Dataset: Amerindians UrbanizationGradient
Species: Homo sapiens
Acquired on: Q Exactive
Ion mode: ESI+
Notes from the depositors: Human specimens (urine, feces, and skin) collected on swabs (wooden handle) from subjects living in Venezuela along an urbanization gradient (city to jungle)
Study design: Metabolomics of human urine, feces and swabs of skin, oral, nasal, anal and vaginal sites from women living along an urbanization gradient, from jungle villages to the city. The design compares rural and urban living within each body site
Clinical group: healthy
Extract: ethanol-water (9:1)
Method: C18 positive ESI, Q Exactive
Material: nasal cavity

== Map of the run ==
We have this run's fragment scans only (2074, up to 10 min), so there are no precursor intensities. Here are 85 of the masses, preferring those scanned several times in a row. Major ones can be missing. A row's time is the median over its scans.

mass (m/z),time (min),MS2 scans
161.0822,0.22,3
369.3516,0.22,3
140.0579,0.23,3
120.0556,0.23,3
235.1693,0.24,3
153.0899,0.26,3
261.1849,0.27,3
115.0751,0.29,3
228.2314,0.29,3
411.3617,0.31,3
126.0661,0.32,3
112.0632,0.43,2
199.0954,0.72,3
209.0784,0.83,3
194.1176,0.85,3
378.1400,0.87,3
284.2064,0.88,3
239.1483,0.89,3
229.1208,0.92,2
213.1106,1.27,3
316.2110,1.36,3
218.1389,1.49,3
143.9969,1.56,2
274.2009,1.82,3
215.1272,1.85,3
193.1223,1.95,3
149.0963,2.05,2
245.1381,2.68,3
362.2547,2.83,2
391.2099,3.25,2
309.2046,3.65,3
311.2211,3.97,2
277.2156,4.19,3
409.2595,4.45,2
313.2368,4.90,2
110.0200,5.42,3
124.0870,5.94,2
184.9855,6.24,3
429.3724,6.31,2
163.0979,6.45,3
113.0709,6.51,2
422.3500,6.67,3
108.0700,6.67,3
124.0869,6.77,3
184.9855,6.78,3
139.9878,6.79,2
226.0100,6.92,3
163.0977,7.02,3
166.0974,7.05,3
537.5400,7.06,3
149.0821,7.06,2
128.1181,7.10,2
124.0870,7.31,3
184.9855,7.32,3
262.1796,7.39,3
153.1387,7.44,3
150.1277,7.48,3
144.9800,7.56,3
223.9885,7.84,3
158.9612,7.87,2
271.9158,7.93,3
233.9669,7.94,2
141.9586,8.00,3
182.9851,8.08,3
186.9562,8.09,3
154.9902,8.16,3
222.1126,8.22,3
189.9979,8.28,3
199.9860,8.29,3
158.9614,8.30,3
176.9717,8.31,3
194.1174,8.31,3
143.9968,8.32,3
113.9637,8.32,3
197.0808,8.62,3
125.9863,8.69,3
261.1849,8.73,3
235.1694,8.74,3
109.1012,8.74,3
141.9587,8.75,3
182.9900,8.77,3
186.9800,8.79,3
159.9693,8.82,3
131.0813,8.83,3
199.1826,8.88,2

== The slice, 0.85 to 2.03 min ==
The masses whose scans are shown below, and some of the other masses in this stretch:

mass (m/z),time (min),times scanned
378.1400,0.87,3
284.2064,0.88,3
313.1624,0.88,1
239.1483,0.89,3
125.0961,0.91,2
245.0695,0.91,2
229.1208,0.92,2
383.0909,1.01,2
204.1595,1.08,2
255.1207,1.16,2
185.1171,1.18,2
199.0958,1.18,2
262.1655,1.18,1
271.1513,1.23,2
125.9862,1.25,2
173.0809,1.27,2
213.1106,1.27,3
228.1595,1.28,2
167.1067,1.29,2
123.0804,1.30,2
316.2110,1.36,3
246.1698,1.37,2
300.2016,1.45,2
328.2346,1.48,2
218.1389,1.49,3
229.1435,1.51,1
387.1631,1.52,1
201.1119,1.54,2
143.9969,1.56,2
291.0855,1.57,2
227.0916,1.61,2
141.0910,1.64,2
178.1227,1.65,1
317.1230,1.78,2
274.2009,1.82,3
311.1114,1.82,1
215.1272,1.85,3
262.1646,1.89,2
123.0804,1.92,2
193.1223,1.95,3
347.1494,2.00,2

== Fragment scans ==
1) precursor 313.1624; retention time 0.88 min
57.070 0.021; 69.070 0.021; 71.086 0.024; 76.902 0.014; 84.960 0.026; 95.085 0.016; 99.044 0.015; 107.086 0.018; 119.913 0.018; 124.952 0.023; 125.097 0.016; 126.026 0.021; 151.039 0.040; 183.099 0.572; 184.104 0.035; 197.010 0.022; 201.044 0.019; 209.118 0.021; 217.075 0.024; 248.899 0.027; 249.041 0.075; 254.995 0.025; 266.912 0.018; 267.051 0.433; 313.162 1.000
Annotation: Likely formula C14H26O6 ([M+Na]+, ion C14H26NaO6+).
Possible structures for C14H26O6 [M+Na]+ (probability): ascr#14, CC(CCCCCC(=O)O)OC1OC(C)C(O)CC1O: 6%; oscr#14, CC1OC(OCCCCCCCC(=O)O)C(O)CC1O: 5%; something else: 89%
Peak assignments: 313.162 C14H26NaO6+ (precursor); 183.099 C8H16NaO3+; 151.039 C8H7O3+; 71.086 C5H11+

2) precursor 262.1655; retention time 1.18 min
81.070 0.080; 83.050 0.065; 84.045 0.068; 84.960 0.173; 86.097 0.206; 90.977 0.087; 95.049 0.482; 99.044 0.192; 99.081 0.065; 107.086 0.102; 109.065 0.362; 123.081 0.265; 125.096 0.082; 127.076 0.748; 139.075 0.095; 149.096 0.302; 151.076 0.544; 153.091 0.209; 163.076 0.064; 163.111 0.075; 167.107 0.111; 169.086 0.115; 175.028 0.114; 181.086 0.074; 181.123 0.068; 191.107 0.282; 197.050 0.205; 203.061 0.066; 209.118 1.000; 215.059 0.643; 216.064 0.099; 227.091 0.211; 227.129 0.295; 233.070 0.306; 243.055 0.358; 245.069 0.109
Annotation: Ion formula C12H24NO5+; adduct and structure open.
Peak assignments: 227.129 C12H19O4+ (H2O + NH3 lost); 209.118 C12H17O3+ (2 H2O + NH3 lost); 191.107 C12H15O2+; 181.123 C11H17O2+; 181.086 C10H13O3+; 169.086 C9H13O3+; 167.107 C10H15O2+; 163.111 C11H15O+; 163.076 C10H11O2+; 153.091 C9H13O2+; 151.076 C9H11O2+; 149.096 C10H13O+; 139.075 C8H11O2+; 127.076 C7H11O2+; 109.065 C7H9O+; 107.086 C8H11+; 99.081 C6H11O+; 99.044 C5H7O2+; 95.049 C6H7O+; 83.050 C5H7O+; 81.070 C6H9+

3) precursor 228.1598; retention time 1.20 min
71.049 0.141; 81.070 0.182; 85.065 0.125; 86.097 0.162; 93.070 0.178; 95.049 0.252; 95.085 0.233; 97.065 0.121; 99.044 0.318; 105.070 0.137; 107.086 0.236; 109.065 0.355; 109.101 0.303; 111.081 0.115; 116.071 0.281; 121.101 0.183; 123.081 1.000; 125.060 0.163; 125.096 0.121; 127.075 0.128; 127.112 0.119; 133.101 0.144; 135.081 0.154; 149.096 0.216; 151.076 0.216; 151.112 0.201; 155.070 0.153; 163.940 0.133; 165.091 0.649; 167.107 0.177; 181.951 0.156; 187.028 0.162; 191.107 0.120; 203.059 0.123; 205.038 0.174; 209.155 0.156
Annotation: Ion formula C12H22NO3+; adduct and structure open.
Peak assignments: 167.107 C10H15O2+ (C2H7NO lost); 165.091 C10H13O2+; 155.070 C8H11O3+ (C4H11N lost); 151.112 C10H15O+ (C2H7NO2 lost); 151.076 C9H11O2+; 149.096 C10H13O+; 135.081 C9H11O+; 127.112 C8H15O+; 127.075 C7H11O2+; 125.060 C7H9O2+; 111.081 C7H11O+; 109.101 C8H13+; 109.065 C7H9O+; 107.086 C8H11+; 105.070 C8H9+; 99.044 C5H7O2+; 97.065 C6H9O+; 95.085 C7H11+; 95.049 C6H7O+; 93.070 C7H9+; 85.065 C5H9O+; 81.070 C6H9+; 71.049 C4H7O+

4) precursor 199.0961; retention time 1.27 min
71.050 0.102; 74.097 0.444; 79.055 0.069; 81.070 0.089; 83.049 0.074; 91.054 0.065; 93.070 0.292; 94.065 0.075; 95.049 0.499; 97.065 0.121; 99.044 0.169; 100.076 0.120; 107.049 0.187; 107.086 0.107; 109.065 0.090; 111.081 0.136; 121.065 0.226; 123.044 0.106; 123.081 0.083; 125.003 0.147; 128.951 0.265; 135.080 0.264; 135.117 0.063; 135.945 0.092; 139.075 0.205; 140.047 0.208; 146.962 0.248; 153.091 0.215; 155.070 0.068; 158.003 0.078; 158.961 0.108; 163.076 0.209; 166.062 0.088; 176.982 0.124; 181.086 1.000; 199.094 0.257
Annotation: Likely formula C10H14O4 ([M+H]+, ion C10H15O4+).
Possible structures for C10H14O4 [M+H]+ (probability): 1-(2-methyl-5-oxooxolan-2-yl)pentane-1,4-dione, CC(=O)CCC(=O)C1(C)CCC(=O)O1: 26%; something else: 74%
Peak assignments: 199.094 C10H15O4+ (precursor); 181.086 C10H13O3+ (H2O lost); 163.076 C10H11O2+ (2 H2O lost); 155.070 C8H11O3+ (C2H4O lost); 153.091 C9H13O2+ (CH2O2 lost); 140.047 C7H8O3+•; 139.075 C8H11O2+ (C2H4O2 lost); 135.080 C9H11O+ (CH2O2 + H2O lost); 123.044 C7H7O2+ (C3H8O2 lost); 121.065 C8H9O+ (C2H6O3 lost); 111.081 C7H11O+ (C3H4O3 lost); 109.065 C7H9O+ (C3H6O3 lost); 107.086 C8H11+ (C2H4O4 lost); 107.049 C7H7O+ (C3H8O3 lost); 99.044 C5H7O2+; 97.065 C6H9O+; 95.049 C6H7O+; 93.070 C7H9+; 91.054 C7H7+; 83.049 C5H7O+; 81.070 C6H9+; 79.055 C6H7+; 71.050 C4H7O+

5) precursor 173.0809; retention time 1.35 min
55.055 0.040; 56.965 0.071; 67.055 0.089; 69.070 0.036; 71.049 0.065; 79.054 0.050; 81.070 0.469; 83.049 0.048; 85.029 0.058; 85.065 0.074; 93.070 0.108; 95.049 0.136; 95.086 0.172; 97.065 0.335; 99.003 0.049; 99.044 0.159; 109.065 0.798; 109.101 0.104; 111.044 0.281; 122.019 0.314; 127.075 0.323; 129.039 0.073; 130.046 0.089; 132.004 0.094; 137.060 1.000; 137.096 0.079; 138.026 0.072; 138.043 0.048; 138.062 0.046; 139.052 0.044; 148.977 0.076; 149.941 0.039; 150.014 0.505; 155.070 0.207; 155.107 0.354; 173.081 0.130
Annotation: Ion formula C8H13O4+; adduct and structure open.
Peak assignments: 173.081 C8H13O4+ (precursor); 155.070 C8H11O3+ (H2O lost); 137.060 C8H9O2+ (2 H2O lost); 127.075 C7H11O2+ (CH2O2 lost); 111.044 C6H7O2+ (C2H6O2 lost); 109.065 C7H9O+ (CH2O2 + H2O lost); 99.044 C5H7O2+ (C3H6O2 lost); 97.065 C6H9O+ (C2H4O3 lost); 95.086 C7H11+ (CH2O4 lost); 95.049 C6H7O+ (C2H6O3 lost); 93.070 C7H9+ (CH4O4 lost); 85.065 C5H9O+ (C3H4O3 lost); 85.029 C4H5O2+ (C4H8O2 lost); 83.049 C5H7O+ (C3H6O3 lost); 81.070 C6H9+ (C2H4O4 lost); 79.054 C6H7+ (C2H6O4 lost); 71.049 C4H7O+; 67.055 C5H7+

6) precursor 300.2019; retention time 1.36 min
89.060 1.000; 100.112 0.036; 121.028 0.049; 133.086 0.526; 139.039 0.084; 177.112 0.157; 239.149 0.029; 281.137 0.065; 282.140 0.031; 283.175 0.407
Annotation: [M+NH4]+ of C12H26O7: Hexaethylene glycol, OCCOCCOCCOCCOCCOCCO.
Possible structures for C12H26O7 [M+NH4]+ (probability): Hexaethylene glycol, OCCOCCOCCOCCOCCOCCO: 93%; something else: 7%
Peak assignments: 283.175 C12H27O7+ (NH3 lost); 139.039 C7H7O3+; 121.028 C7H5O2+; 89.060 C4H9O2+ from *CCOCCO

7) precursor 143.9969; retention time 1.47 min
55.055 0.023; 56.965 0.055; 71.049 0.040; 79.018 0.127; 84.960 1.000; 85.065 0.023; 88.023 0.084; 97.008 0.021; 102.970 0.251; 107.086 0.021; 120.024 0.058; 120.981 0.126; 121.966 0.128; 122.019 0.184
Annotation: Likely inorganic or metal-containing ion.

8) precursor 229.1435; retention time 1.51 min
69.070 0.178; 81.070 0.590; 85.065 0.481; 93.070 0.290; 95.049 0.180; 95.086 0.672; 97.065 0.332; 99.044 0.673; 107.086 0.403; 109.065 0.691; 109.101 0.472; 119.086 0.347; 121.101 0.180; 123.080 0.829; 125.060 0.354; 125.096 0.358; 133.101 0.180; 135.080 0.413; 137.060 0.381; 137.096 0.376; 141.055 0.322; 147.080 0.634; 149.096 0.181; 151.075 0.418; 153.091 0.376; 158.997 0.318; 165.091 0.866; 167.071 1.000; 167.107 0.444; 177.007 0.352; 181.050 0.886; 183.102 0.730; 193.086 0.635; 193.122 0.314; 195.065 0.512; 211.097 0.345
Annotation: Best ion formula, uncertain: C12H21O4+.
Peak assignments: 193.122 C12H17O2+ (2 H2O lost); 183.102 C10H15O3+ (C2H6O lost); 167.107 C10H15O2+ (C2H6O2 lost); 167.071 C9H11O3+; 165.091 C10H13O2+; 153.091 C9H13O2+ (C3H8O2 lost); 151.075 C9H11O2+; 149.096 C10H13O+; 147.080 C10H11O+; 141.055 C7H9O3+ (C5H12O lost); 137.096 C9H13O+ (C3H8O3 lost); 135.080 C9H11O+; 125.060 C7H9O2+; 119.086 C9H11+; 109.101 C8H13+; 109.065 C7H9O+; 107.086 C8H11+; 99.044 C5H7O2+; 97.065 C6H9O+; 95.086 C7H11+; 95.049 C6H7O+; 93.070 C7H9+; 85.065 C5H9O+; 81.070 C6H9+; 69.070 C5H9+

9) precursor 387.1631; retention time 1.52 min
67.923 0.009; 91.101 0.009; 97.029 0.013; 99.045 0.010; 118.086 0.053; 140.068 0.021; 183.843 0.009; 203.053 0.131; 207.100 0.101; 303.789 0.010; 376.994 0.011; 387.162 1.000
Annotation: Likely formula C16H28O9 ([M+Na]+, ion C16H28NaO9+).
Peak assignments: 387.162 C16H28NaO9+ (precursor); 207.100 C10H16NaO3+; 203.053 C6H12NaO6+; 99.045 C5H7O2+; 97.029 C5H5O2+

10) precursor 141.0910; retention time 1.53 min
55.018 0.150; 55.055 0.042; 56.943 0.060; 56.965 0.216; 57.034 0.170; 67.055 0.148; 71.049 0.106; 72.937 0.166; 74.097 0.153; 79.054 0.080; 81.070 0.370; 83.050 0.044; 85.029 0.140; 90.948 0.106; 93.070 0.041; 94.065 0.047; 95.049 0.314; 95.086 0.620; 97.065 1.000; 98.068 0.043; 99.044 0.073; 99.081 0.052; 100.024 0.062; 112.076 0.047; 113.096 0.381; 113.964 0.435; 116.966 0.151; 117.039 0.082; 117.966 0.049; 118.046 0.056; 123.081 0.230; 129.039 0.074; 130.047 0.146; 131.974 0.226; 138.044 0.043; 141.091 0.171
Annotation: Likely formula C8H12O2 ([M+H]+, ion C8H13O2+).
Peak assignments: 141.091 C8H13O2+ (precursor); 113.096 C7H13O+ (CO lost); 99.081 C6H11O+ (C2H2O lost); 99.044 C5H7O2+ (C3H6 lost); 97.065 C6H9O+ (C2H4O lost); 95.086 C7H11+ (CH2O2 lost); 95.049 C6H7O+ (C2H6O lost); 93.070 C7H9+ (CH4O2 lost); 85.029 C4H5O2+ (C4H8 lost); 83.050 C5H7O+ (C3H6O lost); 81.070 C6H9+ (C2H4O2 lost); 79.054 C6H7+ (C2H6O2 lost); 71.049 C4H7O+ (C4H6O lost); 67.055 C5H7+ (C3H6O2 lost); 57.034 C3H5O+ (C5H8O lost); 55.055 C4H7+ (C4H6O2 lost); 55.018 C3H3O+ (C5H10O lost)

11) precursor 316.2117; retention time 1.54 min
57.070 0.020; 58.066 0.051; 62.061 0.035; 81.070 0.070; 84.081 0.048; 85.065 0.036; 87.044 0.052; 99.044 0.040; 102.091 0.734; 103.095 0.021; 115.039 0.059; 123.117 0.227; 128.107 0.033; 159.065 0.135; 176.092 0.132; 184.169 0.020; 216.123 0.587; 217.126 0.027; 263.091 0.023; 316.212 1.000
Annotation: Tentatively COC(=O)CCC(=O)OCCN1C(C)(C)CC(O)CC1(C)C (C16H29NO5, [M+H]+).
Possible structures for C16H29NO5 [M+H]+ (probability): COC(=O)CCC(=O)OCCN1C(C)(C)CC(O)CC1(C)C: 61%; C=C(CC(=O)OC)OOCCN1C(C)(C)CC(O)CC1(C)C: 7%; COC(=O)CCC(=O)OCCN1C(C)(C)CCC(O)C1(C)C: 5%; something else: 27%
Peak assignments: 316.212 C16H30NO5+ (precursor); 216.123 C10H18NO4+; 176.092 C7H14NO4+; 159.065 C7H11O4+; 128.107 C7H14NO+; 123.117 C9H15+; 115.039 C5H7O3+; 102.091 C5H12NO+; 99.044 C5H7O2+; 87.044 C4H7O2+; 85.065 C5H9O+; 84.081 C5H10N+; 81.070 C6H9+; 62.061 C2H8NO+; 58.066 C3H8N+

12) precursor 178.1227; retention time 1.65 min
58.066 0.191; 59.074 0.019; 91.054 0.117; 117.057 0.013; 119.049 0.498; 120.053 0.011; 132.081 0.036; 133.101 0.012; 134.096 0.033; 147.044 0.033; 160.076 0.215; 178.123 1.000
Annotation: Likely formula C11H16NO ([M]+, ion C11H16NO+).
Possible structures for C11H16NO [M]+ (probability): (2-formylphenyl)methyl-trimethylazanium, C[N+](C)(C)Cc1ccccc1C=O: 19%; (3-formylphenyl)methyl-trimethylazanium, C[N+](C)(C)Cc1cccc(C=O)c1: 5%; trimethyl(phenacyl)azanium, C[N+](C)(C)CC(=O)c1ccccc1: 3%; something else: 73%
Peak assignments: 178.123 C11H16NO+ (precursor); 134.096 C9H12N+ (C2H4O lost); 132.081 C9H10N+ (C2H6O lost); 119.049 C8H7O+ (C3H9N lost); 91.054 C7H7+ (C4H9NO lost); 58.066 C3H8N+

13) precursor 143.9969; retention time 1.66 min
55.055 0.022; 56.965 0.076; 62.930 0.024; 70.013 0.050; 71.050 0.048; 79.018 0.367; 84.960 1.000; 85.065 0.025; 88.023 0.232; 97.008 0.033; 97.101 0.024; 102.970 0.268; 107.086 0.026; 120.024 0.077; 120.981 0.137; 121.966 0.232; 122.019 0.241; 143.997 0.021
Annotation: Likely inorganic or metal-containing ion. This scan alone may not settle the call.

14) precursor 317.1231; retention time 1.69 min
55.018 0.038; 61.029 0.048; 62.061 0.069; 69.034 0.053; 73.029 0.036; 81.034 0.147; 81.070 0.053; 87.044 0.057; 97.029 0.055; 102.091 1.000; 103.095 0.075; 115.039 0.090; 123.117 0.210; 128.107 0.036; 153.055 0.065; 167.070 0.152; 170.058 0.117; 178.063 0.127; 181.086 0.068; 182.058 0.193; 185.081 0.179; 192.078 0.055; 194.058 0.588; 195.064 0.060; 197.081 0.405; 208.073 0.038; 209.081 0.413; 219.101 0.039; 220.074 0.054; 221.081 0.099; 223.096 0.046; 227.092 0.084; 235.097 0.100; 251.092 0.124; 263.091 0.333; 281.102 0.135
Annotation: Likely formula C14H20O8 ([M+H]+, ion C14H21O8+).
Peak assignments: 281.102 C14H17O6+ (2 H2O lost); 263.091 C14H15O5+ (3 H2O lost); 251.092 C13H15O5+; 235.097 C13H15O4+; 227.092 C11H15O5+ (C3H6O3 lost); 223.096 C12H15O4+ (C2H6O4 lost); 221.081 C12H13O4+; 209.081 C11H13O4+; 197.081 C10H13O4+; 194.058 C10H10O4+•; 185.081 C9H13O4+; 182.058 C9H10O4+•; 181.086 C10H13O3+; 178.063 C10H10O3+•; 170.058 C8H10O4+•; 167.070 C9H11O3+; 153.055 C8H9O3+; 123.117 C9H15+; 115.039 C5H7O3+; 97.029 C5H5O2+; 87.044 C4H7O2+; 81.070 C6H9+; 81.034 C5H5O+; 69.034 C4H5O+; 61.029 C2H5O2+

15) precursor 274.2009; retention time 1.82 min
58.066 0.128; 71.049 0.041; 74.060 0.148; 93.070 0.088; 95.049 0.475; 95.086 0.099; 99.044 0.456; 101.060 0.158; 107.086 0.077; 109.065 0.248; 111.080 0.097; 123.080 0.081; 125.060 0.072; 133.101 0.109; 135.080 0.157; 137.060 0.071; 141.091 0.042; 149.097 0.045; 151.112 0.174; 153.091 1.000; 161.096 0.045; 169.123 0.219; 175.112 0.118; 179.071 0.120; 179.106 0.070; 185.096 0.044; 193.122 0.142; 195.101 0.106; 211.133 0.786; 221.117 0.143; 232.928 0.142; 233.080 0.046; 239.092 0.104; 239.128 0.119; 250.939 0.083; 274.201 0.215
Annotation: Ion formula C14H28NO4+; adduct and structure open. This scan alone may not settle the call.
Peak assignments: 274.201 C14H28NO4+ (precursor); 211.133 C12H19O3+; 193.122 C12H17O2+; 179.106 C11H15O2+; 175.112 C12H15O+; 169.123 C10H17O2+; 161.096 C11H13O+; 149.097 C10H13O+; 141.091 C8H13O2+; 137.060 C8H9O2+; 135.080 C9H11O+; 125.060 C7H9O2+; 111.080 C7H11O+; 109.065 C7H9O+; 107.086 C8H11+; 101.060 C5H9O2+; 99.044 C5H7O2+; 95.086 C7H11+; 95.049 C6H7O+; 93.070 C7H9+; 71.049 C4H7O+

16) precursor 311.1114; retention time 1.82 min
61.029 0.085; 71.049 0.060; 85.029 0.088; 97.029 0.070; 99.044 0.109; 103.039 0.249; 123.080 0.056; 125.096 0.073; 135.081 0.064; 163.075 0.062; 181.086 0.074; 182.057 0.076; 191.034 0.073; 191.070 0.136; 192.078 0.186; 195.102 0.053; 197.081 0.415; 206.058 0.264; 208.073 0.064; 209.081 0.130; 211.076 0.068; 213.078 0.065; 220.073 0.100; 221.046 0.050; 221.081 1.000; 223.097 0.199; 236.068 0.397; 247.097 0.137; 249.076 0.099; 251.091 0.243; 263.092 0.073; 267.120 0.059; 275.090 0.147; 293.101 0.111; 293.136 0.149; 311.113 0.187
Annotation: Ion formula C15H19O7+; adduct and structure open.
Peak assignments: 311.113 C15H19O7+ (precursor); 293.101 C15H17O6+ (H2O lost); 263.092 C14H15O5+ (CH4O2 lost); 251.091 C13H15O5+ (C2H4O2 lost); 249.076 C13H13O5+ (C2H6O2 lost); 247.097 C14H15O4+ (CH2O2 + H2O lost); 236.068 C12H12O5+•; 223.097 C12H15O4+ (C3H4O3 lost); 221.081 C12H13O4+ (C3H6O3 lost); 221.046 C11H9O5+ (C4H10O2 lost); 220.073 C12H12O4+•; 211.076 C14H11O2+; 209.081 C11H13O4+; 206.058 C11H10O4+•; 197.081 C10H13O4+; 195.102 C11H15O3+; 192.078 C11H12O3+•; 191.070 C11H11O3+; 191.034 C10H7O4+; 181.086 C10H13O3+; 163.075 C10H11O2+; 135.081 C9H11O+; 103.039 C4H7O3+; 99.044 C5H7O2+; 97.029 C5H5O2+; 85.029 C4H5O2+; 71.049 C4H7O+; 61.029 C2H5O2+

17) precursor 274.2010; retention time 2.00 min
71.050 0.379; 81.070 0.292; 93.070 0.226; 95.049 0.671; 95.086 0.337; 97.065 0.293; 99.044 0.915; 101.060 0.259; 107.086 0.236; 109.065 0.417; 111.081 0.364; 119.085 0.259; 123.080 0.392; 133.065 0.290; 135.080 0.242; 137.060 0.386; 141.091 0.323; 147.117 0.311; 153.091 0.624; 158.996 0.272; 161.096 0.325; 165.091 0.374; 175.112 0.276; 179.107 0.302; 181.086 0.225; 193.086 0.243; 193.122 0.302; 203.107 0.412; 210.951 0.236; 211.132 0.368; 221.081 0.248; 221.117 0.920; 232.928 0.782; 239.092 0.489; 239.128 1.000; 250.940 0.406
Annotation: Best ion formula, uncertain: C14H28NO4+. This scan alone may not settle the call.
Peak assignments: 211.132 C12H19O3+; 193.122 C12H17O2+; 179.107 C11H15O2+; 175.112 C12H15O+; 161.096 C11H13O+; 147.117 C11H15+; 141.091 C8H13O2+; 137.060 C8H9O2+; 135.080 C9H11O+; 133.065 C9H9O+; 119.085 C9H11+; 111.081 C7H11O+; 109.065 C7H9O+; 107.086 C8H11+; 101.060 C5H9O2+; 99.044 C5H7O2+; 97.065 C6H9O+; 95.086 C7H11+; 95.049 C6H7O+; 93.070 C7H9+; 81.070 C6H9+; 71.050 C4H7O+

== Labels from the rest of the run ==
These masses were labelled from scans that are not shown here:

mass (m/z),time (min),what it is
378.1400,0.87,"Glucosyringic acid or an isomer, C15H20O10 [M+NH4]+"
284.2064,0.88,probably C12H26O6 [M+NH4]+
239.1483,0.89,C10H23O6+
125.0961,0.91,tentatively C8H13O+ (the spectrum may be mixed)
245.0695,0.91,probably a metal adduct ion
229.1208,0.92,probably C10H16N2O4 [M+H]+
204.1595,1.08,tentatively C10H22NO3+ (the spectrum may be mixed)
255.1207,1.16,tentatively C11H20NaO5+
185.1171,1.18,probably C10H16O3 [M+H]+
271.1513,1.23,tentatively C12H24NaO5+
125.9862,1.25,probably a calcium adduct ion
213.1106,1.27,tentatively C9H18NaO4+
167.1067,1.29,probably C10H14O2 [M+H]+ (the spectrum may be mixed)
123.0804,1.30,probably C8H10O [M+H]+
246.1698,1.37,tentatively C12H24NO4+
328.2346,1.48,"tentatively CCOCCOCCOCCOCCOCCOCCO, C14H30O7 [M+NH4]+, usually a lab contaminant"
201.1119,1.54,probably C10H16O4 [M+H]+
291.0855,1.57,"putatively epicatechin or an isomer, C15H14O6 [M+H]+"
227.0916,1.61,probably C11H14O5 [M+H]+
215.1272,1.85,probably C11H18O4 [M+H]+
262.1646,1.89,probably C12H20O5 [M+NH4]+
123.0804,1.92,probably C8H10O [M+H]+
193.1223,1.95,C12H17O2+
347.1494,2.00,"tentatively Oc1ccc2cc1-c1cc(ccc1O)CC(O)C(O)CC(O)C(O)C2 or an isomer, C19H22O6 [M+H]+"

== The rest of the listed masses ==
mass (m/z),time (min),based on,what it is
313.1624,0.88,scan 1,probably C14H26O6 [M+Na]+
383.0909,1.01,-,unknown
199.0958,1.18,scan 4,probably C10H14O4 [M+H]+
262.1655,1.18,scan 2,C12H24NO5+
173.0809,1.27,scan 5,C8H13O4+
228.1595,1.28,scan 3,C12H22NO3+
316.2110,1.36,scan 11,"tentatively COC(=O)CCC(=O)OCCN1C(C)(C)CC(O)CC1(C)C, C16H29NO5 [M+H]+, usually a lab contaminant"
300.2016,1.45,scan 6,"Hexaethylene glycol, C12H26O7 [M+NH4]+, usually a lab contaminant"
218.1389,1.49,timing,probably [M+NH4]+ of the molecule that gives 201.1119 (C10H16O4)
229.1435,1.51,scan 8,tentatively C12H21O4+
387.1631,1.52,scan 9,probably C16H28O9 [M+Na]+
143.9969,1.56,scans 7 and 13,probably an inorganic or metal-containing ion
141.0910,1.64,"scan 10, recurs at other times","probably C8H12O2 [M+H]+ (perhaps background, or a peak's tail)"
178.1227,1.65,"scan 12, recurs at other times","probably C11H16NO [M]+ (perhaps background, or a peak's tail)"
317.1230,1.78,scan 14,probably C14H20O8 [M+H]+
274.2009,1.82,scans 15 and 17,probably C14H28NO4+
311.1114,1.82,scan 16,C15H19O7+

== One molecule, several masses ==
- At 1.54 min, 2 masses probably come from one molecule, C10H16O4: 201.1119 [M+H]+ and 218.1389 [M+NH4]+.